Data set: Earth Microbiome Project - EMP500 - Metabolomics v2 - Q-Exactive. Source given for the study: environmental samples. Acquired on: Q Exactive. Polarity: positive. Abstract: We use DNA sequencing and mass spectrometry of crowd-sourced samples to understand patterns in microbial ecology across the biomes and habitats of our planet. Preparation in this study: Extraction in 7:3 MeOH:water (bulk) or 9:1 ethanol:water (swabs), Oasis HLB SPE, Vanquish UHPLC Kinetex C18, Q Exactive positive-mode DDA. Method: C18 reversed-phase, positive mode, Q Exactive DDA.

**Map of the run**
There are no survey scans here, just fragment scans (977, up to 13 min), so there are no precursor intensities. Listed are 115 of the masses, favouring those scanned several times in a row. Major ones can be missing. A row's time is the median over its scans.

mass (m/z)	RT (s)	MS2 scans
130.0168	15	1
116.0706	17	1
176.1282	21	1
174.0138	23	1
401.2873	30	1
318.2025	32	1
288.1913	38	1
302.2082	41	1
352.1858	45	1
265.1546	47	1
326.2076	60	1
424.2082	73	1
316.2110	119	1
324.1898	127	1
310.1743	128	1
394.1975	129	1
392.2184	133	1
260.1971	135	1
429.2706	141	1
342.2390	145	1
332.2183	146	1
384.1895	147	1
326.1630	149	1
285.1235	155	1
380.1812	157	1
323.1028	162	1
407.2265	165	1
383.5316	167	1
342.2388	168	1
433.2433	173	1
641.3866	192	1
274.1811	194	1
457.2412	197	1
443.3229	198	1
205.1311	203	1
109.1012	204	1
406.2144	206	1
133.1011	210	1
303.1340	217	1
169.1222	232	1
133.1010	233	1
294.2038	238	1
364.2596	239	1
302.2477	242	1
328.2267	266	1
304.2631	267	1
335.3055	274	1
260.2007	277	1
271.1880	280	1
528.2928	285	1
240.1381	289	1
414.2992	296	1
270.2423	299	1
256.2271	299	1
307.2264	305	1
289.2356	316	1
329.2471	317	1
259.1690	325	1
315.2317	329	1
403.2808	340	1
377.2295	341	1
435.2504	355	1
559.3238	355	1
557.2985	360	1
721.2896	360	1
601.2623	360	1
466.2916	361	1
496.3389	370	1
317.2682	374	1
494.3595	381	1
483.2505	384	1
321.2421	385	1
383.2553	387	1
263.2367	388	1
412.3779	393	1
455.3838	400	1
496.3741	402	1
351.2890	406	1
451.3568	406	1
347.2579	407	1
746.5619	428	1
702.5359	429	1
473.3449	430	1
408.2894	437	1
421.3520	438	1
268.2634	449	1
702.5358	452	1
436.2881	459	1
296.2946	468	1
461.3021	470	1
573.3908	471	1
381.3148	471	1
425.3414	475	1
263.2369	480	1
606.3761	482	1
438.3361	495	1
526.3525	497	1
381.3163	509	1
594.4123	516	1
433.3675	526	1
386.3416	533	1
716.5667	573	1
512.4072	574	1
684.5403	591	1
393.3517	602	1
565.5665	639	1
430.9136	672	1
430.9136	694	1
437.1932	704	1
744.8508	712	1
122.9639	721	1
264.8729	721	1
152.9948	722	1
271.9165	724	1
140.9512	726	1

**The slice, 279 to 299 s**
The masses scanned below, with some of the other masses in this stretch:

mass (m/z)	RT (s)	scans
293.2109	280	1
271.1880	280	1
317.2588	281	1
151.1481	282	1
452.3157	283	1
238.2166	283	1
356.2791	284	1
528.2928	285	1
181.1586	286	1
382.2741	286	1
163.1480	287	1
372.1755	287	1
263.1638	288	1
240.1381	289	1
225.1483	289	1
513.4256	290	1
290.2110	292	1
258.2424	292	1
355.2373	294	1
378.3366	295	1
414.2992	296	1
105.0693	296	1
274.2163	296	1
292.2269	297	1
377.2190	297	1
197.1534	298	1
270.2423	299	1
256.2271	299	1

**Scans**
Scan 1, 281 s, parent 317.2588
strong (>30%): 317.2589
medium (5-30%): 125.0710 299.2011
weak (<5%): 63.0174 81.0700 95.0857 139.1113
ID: Ion formula probably C20H33N2O+.
Peak assignments:
- 317.2589 = precursor
- 139.1113 = C9H15O+
- 125.0710 = C6H9N2O+
- 95.0857 = C7H11+
- 81.0700 = C6H9+

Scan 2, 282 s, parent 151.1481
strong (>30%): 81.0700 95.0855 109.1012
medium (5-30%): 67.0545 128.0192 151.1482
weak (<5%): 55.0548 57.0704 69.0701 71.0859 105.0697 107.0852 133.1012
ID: Composition C11H19+; not identified further.
Peak assignments:
- 151.1482 = precursor
- 109.1012 = C8H13+ (loss of C3H6)
- 95.0855 = C7H11+ (loss of C4H8)
- 81.0700 = C6H9+ (loss of C5H10)
- 67.0545 = C5H7+ (loss of C6H12)

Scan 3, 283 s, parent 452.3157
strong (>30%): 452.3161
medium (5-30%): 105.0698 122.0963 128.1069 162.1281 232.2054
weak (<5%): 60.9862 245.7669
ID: Ion formula probably C29H42NO3+.
Peak assignments:
- 452.3161 = precursor
- 232.2054 = C16H26N+
- 162.1281 = C11H16N+
- 128.1069 = C7H14NO+
- 122.0963 = C8H12N+
- 105.0698 = C8H9+

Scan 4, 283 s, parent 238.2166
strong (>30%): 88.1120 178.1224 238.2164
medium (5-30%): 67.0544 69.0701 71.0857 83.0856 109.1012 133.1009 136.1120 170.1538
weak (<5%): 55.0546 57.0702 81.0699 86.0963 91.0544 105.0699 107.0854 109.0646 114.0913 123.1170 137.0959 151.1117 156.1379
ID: Likely formula C15H27NO ([M+H]+, ion C15H28NO+).
Peak assignments:
- 238.2164 = precursor
- 170.1538 = C10H20NO+ (loss of C5H8)
- 136.1120 = C9H14N+
- 114.0913 = C6H12NO+
- 109.1012 = C8H13+
- 109.0646 = C7H9O+
- 88.1120 = C5H14N+
- 86.0963 = C5H12N+
- 83.0856 = C6H11+
- 71.0857 = C5H11+
- 69.0701 = C5H9+
- 67.0544 = C5H7+
- 55.0546 = C4H7+

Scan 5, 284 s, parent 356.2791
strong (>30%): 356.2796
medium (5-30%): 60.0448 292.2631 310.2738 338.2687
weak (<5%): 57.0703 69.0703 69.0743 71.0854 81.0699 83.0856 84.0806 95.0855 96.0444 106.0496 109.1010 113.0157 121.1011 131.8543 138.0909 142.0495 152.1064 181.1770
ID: Composition C20H38NO4+; not identified further.
Peak assignments:
- 356.2796 = precursor
- 338.2687 = C20H36NO3+ (loss of H2O)
- 310.2738 = C19H36NO2+ (loss of CH2O2)
- 292.2631 = C19H34NO+ (loss of CH2O2 + H2O)
- 152.1064 = C9H14NO+
- 142.0495 = C6H8NO3+
- 138.0909 = C8H12NO+
- 121.1011 = C9H13+
- 109.1010 = C8H13+
- 106.0496 = C3H8NO3+
- 96.0444 = C5H6NO+
- 95.0855 = C7H11+
- 84.0806 = C5H10N+
- 83.0856 = C6H11+
- 81.0699 = C6H9+
- 71.0854 = C5H11+
- 69.0703 = C5H9+
- 60.0448 = C2H6NO+
- 57.0703 = C4H9+

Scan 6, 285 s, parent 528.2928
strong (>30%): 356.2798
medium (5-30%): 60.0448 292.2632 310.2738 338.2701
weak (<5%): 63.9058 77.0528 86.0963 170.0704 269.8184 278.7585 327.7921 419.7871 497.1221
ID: Tentative formulas, best first: C23H47NO10P+ 0.55; C28H43NNaO7+ 0.32. If C23H47NO10P+: assigned product ions: 356.2798 C20H38NO4+, 338.2701 C20H36NO3+, 310.2738 C19H36NO2+, 292.2632 C19H34NO+, 86.0963 C5H12N+, 60.0448 C2H6NO+. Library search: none.

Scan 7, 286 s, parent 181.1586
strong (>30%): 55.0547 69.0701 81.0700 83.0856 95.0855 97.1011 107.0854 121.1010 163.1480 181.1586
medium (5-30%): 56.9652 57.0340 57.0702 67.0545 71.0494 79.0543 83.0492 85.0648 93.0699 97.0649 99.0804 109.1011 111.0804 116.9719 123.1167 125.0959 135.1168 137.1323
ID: Composition C12H21O+; not identified further.
Peak assignments:
- 181.1586 = precursor
- 163.1480 = C12H19+ (loss of H2O)
- 137.1323 = C10H17+ (loss of C2H4O)
- 135.1168 = C10H15+ (loss of C2H6O)
- 125.0959 = C8H13O+ (loss of C4H8)
- 123.1167 = C9H15+ (loss of C3H6O)
- 121.1010 = C9H13+ (loss of C3H8O)
- 111.0804 = C7H11O+ (loss of C5H10)
- 109.1011 = C8H13+ (loss of C4H8O)
- 107.0854 = C8H11+ (loss of C4H10O)
- 99.0804 = C6H11O+ (loss of C6H10)
- 97.1011 = C7H13+ (loss of C5H8O)
- 97.0649 = C6H9O+ (loss of C6H12)
- 95.0855 = C7H11+ (loss of C5H10O)
- 93.0699 = C7H9+ (loss of C5H12O)
- 85.0648 = C5H9O+ (loss of C7H12)
- 83.0856 = C6H11+ (loss of C6H10O)
- 83.0492 = C5H7O+ (loss of C7H14)
- 81.0700 = C6H9+
- 79.0543 = C6H7+
- 71.0494 = C4H7O+
- 69.0701 = C5H9+
- 67.0545 = C5H7+
- 57.0702 = C4H9+
- 57.0340 = C3H5O+
- 55.0547 = C4H7+

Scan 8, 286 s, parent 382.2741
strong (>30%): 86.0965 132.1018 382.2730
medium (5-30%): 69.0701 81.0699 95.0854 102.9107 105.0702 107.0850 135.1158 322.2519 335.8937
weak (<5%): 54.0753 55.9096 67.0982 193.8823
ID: Ion formula probably C25H36NO2+.
Peak assignments:
- 382.2730 = precursor
- 322.2519 = C23H32N+ (loss of C2H4O2)
- 132.1018 = C6H14NO2+
- 107.0850 = C8H11+
- 105.0702 = C8H9+
- 95.0854 = C7H11+
- 86.0965 = C5H12N+
- 81.0699 = C6H9+
- 69.0701 = C5H9+

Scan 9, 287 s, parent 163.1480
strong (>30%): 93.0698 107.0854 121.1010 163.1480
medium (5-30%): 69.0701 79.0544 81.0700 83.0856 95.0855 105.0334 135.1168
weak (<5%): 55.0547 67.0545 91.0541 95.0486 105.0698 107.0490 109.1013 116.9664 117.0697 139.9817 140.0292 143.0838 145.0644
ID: Composition C12H19+; not identified further.
Peak assignments:
- 163.1480 = precursor
- 135.1168 = C10H15+ (loss of C2H4)
- 121.1010 = C9H13+ (loss of C3H6)
- 107.0854 = C8H11+ (loss of C4H8)
- 95.0855 = C7H11+ (loss of C5H8)
- 93.0698 = C7H9+ (loss of C5H10)
- 91.0541 = C7H7+ (loss of C5H12)
- 83.0856 = C6H11+ (loss of C6H8)
- 81.0700 = C6H9+ (loss of C6H10)
- 79.0544 = C6H7+ (loss of C6H12)
- 69.0701 = C5H9+ (loss of C7H10)
- 67.0545 = C5H7+ (loss of C7H12)
- 55.0547 = C4H7+

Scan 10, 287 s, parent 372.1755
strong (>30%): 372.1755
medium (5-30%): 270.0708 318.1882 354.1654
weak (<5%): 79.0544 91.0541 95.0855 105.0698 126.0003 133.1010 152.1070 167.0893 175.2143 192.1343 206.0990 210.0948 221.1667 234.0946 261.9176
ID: Mass differences fit H2O to 354.1654. Small ions: 152.1070 C9H14NO+, 133.1010 C10H13+, 105.0698 C8H9+, 95.0855 C7H11+, 91.0541 C7H7+, 79.0544 C6H7+. Tentative formulas, best first: C18H31NO3PS+ 0.48. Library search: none.

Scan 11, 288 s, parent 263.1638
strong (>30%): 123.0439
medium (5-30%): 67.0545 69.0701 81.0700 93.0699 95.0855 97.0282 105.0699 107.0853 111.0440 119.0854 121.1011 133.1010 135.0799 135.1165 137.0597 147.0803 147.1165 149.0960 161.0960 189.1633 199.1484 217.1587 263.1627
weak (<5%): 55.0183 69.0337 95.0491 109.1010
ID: Composition C16H23O3+; not identified further.
Peak assignments:
- 263.1627 = precursor
- 217.1587 = C15H21O+ (loss of CH2O2)
- 199.1484 = C15H19+ (loss of CH2O2 + H2O)
- 189.1633 = C14H21+ (loss of C2H2O3)
- 161.0960 = C11H13O+
- 149.0960 = C10H13O+
- 147.1165 = C11H15+
- 147.0803 = C10H11O+
- 137.0597 = C8H9O2+
- 135.1165 = C10H15+
- 135.0799 = C9H11O+
- 133.1010 = C10H13+
- 123.0439 = C7H7O2+
- 121.1011 = C9H13+
- 119.0854 = C9H11+
- 111.0440 = C6H7O2+
- 109.1010 = C8H13+
- 107.0853 = C8H11+
- 105.0699 = C8H9+
- 97.0282 = C5H5O2+
- 95.0855 = C7H11+
- 95.0491 = C6H7O+
- 93.0699 = C7H9+
- 81.0700 = C6H9+
- 69.0701 = C5H9+
- 67.0545 = C5H7+

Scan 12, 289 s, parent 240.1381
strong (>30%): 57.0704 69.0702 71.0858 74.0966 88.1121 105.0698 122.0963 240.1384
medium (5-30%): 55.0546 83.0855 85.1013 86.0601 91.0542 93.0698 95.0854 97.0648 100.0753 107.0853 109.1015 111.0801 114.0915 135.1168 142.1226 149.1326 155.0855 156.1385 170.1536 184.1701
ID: Likely formula C16H17NO ([M+H]+, ion C16H18NO+).
Peak assignments:
- 240.1384 = precursor
- 155.0855 = C12H11+ (loss of C4H7NO)
- 135.1168 = C10H15+
- 122.0963 = C8H12N+
- 114.0915 = C6H12NO+
- 111.0801 = C7H11O+
- 109.1015 = C8H13+
- 107.0853 = C8H11+
- 105.0698 = C8H9+
- 100.0753 = C5H10NO+
- 97.0648 = C6H9O+
- 95.0854 = C7H11+
- 93.0698 = C7H9+
- 91.0542 = C7H7+
- 86.0601 = C4H8NO+
- 85.1013 = C6H13+
- 83.0855 = C6H11+
- 74.0966 = C4H12N+
- 71.0858 = C5H11+
- 69.0702 = C5H9+
- 57.0704 = C4H9+
- 55.0546 = C4H7+

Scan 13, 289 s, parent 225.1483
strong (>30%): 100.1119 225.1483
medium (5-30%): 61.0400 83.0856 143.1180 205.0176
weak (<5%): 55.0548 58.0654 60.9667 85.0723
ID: Composition C13H21O3+; not identified further. A better scan would help confirm this.

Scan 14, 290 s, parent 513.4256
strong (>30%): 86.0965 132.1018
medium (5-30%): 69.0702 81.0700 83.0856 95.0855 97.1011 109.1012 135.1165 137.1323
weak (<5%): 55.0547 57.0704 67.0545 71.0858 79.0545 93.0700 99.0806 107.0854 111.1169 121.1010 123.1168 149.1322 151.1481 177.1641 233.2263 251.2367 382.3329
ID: Composition C29H57N2O5+; not identified further.
Peak assignments:
- 149.1322 = C11H17+
- 137.1323 = C10H17+
- 135.1165 = C10H15+
- 132.1018 = C6H14NO2+
- 109.1012 = C8H13+
- 99.0806 = C6H11O+
- 97.1011 = C7H13+
- 95.0855 = C7H11+
- 86.0965 = C5H12N+
- 83.0856 = C6H11+
- 81.0700 = C6H9+
- 69.0702 = C5H9+

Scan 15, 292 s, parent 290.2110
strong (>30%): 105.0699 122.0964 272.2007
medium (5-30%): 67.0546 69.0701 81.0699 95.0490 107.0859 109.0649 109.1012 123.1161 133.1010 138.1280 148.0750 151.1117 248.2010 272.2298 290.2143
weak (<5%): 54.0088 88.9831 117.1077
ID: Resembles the [M+H]+ spectrum of 3-hydroxynonanoyl phenethylamine (CCCCCCC(O)CC(=O)NCCc1ccccc1, m/z 278.2115); the precursor differs by +C. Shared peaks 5, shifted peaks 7. Formula C18H27NO2, [M+H]+. Treat the relationship as a lead only.
Peak assignments:
- 290.2143 = precursor
- 272.2007 = C18H26NO+ (loss of H2O)
- 151.1117 = C10H15O+
- 148.0750 = C9H10NO+
- 133.1010 = C10H13+
- 123.1161 = C9H15+
- 122.0964 = C8H12N+
- 109.1012 = C8H13+
- 109.0649 = C7H9O+
- 107.0859 = C8H11+
- 105.0699 = C8H9+
- 95.0490 = C6H7O+
- 81.0699 = C6H9+
- 69.0701 = C5H9+
- 67.0546 = C5H7+

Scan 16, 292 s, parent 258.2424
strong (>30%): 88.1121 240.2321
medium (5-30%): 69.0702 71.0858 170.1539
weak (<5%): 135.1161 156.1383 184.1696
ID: Likely formula C15H31NO2 ([M+H]+, ion C15H32NO2+).
Peak assignments:
- 240.2321 = C15H30NO+ (loss of H2O)
- 170.1539 = C10H20NO+ (loss of C5H12O)
- 156.1383 = C9H18NO+
- 88.1121 = C5H14N+
- 71.0858 = C5H11+
- 69.0702 = C5H9+
Possible structures for C15H31NO2 [M+H]+ (probability):
- 3-hydroxydecanoyl amylamine, CCCCCCCC(O)CC(=O)NCCCCC (27%)
- something else (73%)

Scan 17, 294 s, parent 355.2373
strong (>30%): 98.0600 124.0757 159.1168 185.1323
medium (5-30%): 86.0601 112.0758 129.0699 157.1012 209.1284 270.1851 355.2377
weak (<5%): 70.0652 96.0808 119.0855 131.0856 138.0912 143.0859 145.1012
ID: Ion formula probably C22H31N2O2+.
Peak assignments:
- 355.2377 = precursor
- 270.1851 = C18H24NO+ (loss of C4H7NO)
- 209.1284 = C11H17N2O2+
- 185.1323 = C14H17+
- 159.1168 = C12H15+
- 157.1012 = C12H13+
- 129.0699 = C10H9+
- 124.0757 = C7H10NO+
- 112.0758 = C6H10NO+
- 98.0600 = C5H8NO+
- 86.0601 = C4H8NO+

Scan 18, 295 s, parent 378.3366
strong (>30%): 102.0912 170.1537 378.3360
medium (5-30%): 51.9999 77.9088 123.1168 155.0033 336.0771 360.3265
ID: Composition C24H44NO2+; not identified further.
Peak assignments:
- 378.3360 = precursor
- 360.3265 = C24H42NO+ (loss of H2O)
- 170.1537 = C10H20NO+
- 123.1168 = C9H15+
- 102.0912 = C5H12NO+

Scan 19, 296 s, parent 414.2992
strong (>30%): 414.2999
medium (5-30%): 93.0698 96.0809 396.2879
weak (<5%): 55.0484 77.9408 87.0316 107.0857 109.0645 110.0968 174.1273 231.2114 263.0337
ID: Likely formula C26H39NO3 ([M+H]+, ion C26H40NO3+).
Peak assignments:
- 414.2999 = precursor
- 231.2114 = C17H27+
- 174.1273 = C12H16N+
- 110.0968 = C7H12N+
- 109.0645 = C7H9O+
- 107.0857 = C8H11+
- 96.0809 = C6H10N+
- 93.0698 = C7H9+

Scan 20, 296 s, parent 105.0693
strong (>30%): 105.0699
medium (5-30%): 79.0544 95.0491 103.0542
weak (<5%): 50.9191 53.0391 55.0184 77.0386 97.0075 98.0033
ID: Composition C8H9+; not identified further.

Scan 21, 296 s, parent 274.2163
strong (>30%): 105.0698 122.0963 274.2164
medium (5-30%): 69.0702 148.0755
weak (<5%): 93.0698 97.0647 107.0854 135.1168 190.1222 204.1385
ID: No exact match. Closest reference: 3-hydroxylauroyl phenethylamine, CCCCCCCCCC(O)CC(=O)NCCc1ccccc1 ([M+H-H2O]+ 302.2478), shifted by -28.0313 (-C2H4). (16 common, 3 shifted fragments) That gives C18H28NO+.
Peak assignments:
- 274.2164 = precursor
- 204.1385 = C13H18NO+ (loss of C5H10)
- 190.1222 = C12H16NO+ (loss of C6H12)
- 148.0755 = C9H10NO+
- 135.1168 = C10H15+
- 122.0963 = C8H12N+
- 107.0854 = C8H11+
- 105.0698 = C8H9+
- 97.0647 = C6H9O+
- 93.0698 = C7H9+
- 69.0702 = C5H9+

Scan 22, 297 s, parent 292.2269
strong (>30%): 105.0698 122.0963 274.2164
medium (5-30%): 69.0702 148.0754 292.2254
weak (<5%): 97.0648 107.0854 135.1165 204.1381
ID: Likely formula C18H29NO2 ([M+H]+, ion C18H30NO2+).
Peak assignments:
- 292.2254 = precursor
- 274.2164 = C18H28NO+ (loss of H2O)
- 148.0754 = C9H10NO+
- 135.1165 = C10H15+
- 122.0963 = C8H12N+
- 105.0698 = C8H9+
- 69.0702 = C5H9+

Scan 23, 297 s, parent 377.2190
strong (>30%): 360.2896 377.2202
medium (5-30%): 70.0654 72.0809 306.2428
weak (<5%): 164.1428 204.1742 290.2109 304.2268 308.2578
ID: Ion formula probably C22H30N2NaO2+. This ion alone may not settle the call.

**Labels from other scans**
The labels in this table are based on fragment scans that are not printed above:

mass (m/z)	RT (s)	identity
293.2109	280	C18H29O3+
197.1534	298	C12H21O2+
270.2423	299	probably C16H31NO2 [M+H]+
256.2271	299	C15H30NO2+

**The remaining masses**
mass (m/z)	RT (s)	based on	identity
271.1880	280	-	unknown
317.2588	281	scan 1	tentatively C20H33N2O+
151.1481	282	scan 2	C11H19+
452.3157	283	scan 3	tentatively C29H42NO3+
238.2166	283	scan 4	probably C15H27NO [M+H]+
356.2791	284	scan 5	C20H38NO4+
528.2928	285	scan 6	unknown
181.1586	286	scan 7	C12H21O+
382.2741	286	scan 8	tentatively C25H36NO2+
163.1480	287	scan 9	C12H19+
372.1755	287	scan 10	unknown
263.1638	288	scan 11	C16H23O3+
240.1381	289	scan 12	probably C16H17NO [M+H]+
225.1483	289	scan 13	probably C13H21O3+
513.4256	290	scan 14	C29H57N2O5+
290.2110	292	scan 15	probably C18H27NO2 [M+H]+
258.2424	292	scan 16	probably C15H31NO2 [M+H]+
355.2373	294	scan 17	tentatively C22H31N2O2+
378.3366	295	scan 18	C24H44NO2+
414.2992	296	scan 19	probably C26H39NO3 [M+H]+
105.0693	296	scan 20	probably C8H9+
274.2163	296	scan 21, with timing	probably [M+H-H2O]+ of the molecule that gives 292.2269 (C18H29NO2)
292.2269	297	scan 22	probably C18H29NO2 [M+H]+
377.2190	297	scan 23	tentatively C22H30N2NaO2+

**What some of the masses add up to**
- At 297 s, 2 masses probably come from one molecule, C18H29NO2: 292.2269 [M+H]+ and 274.2163 [M+H-H2O]+.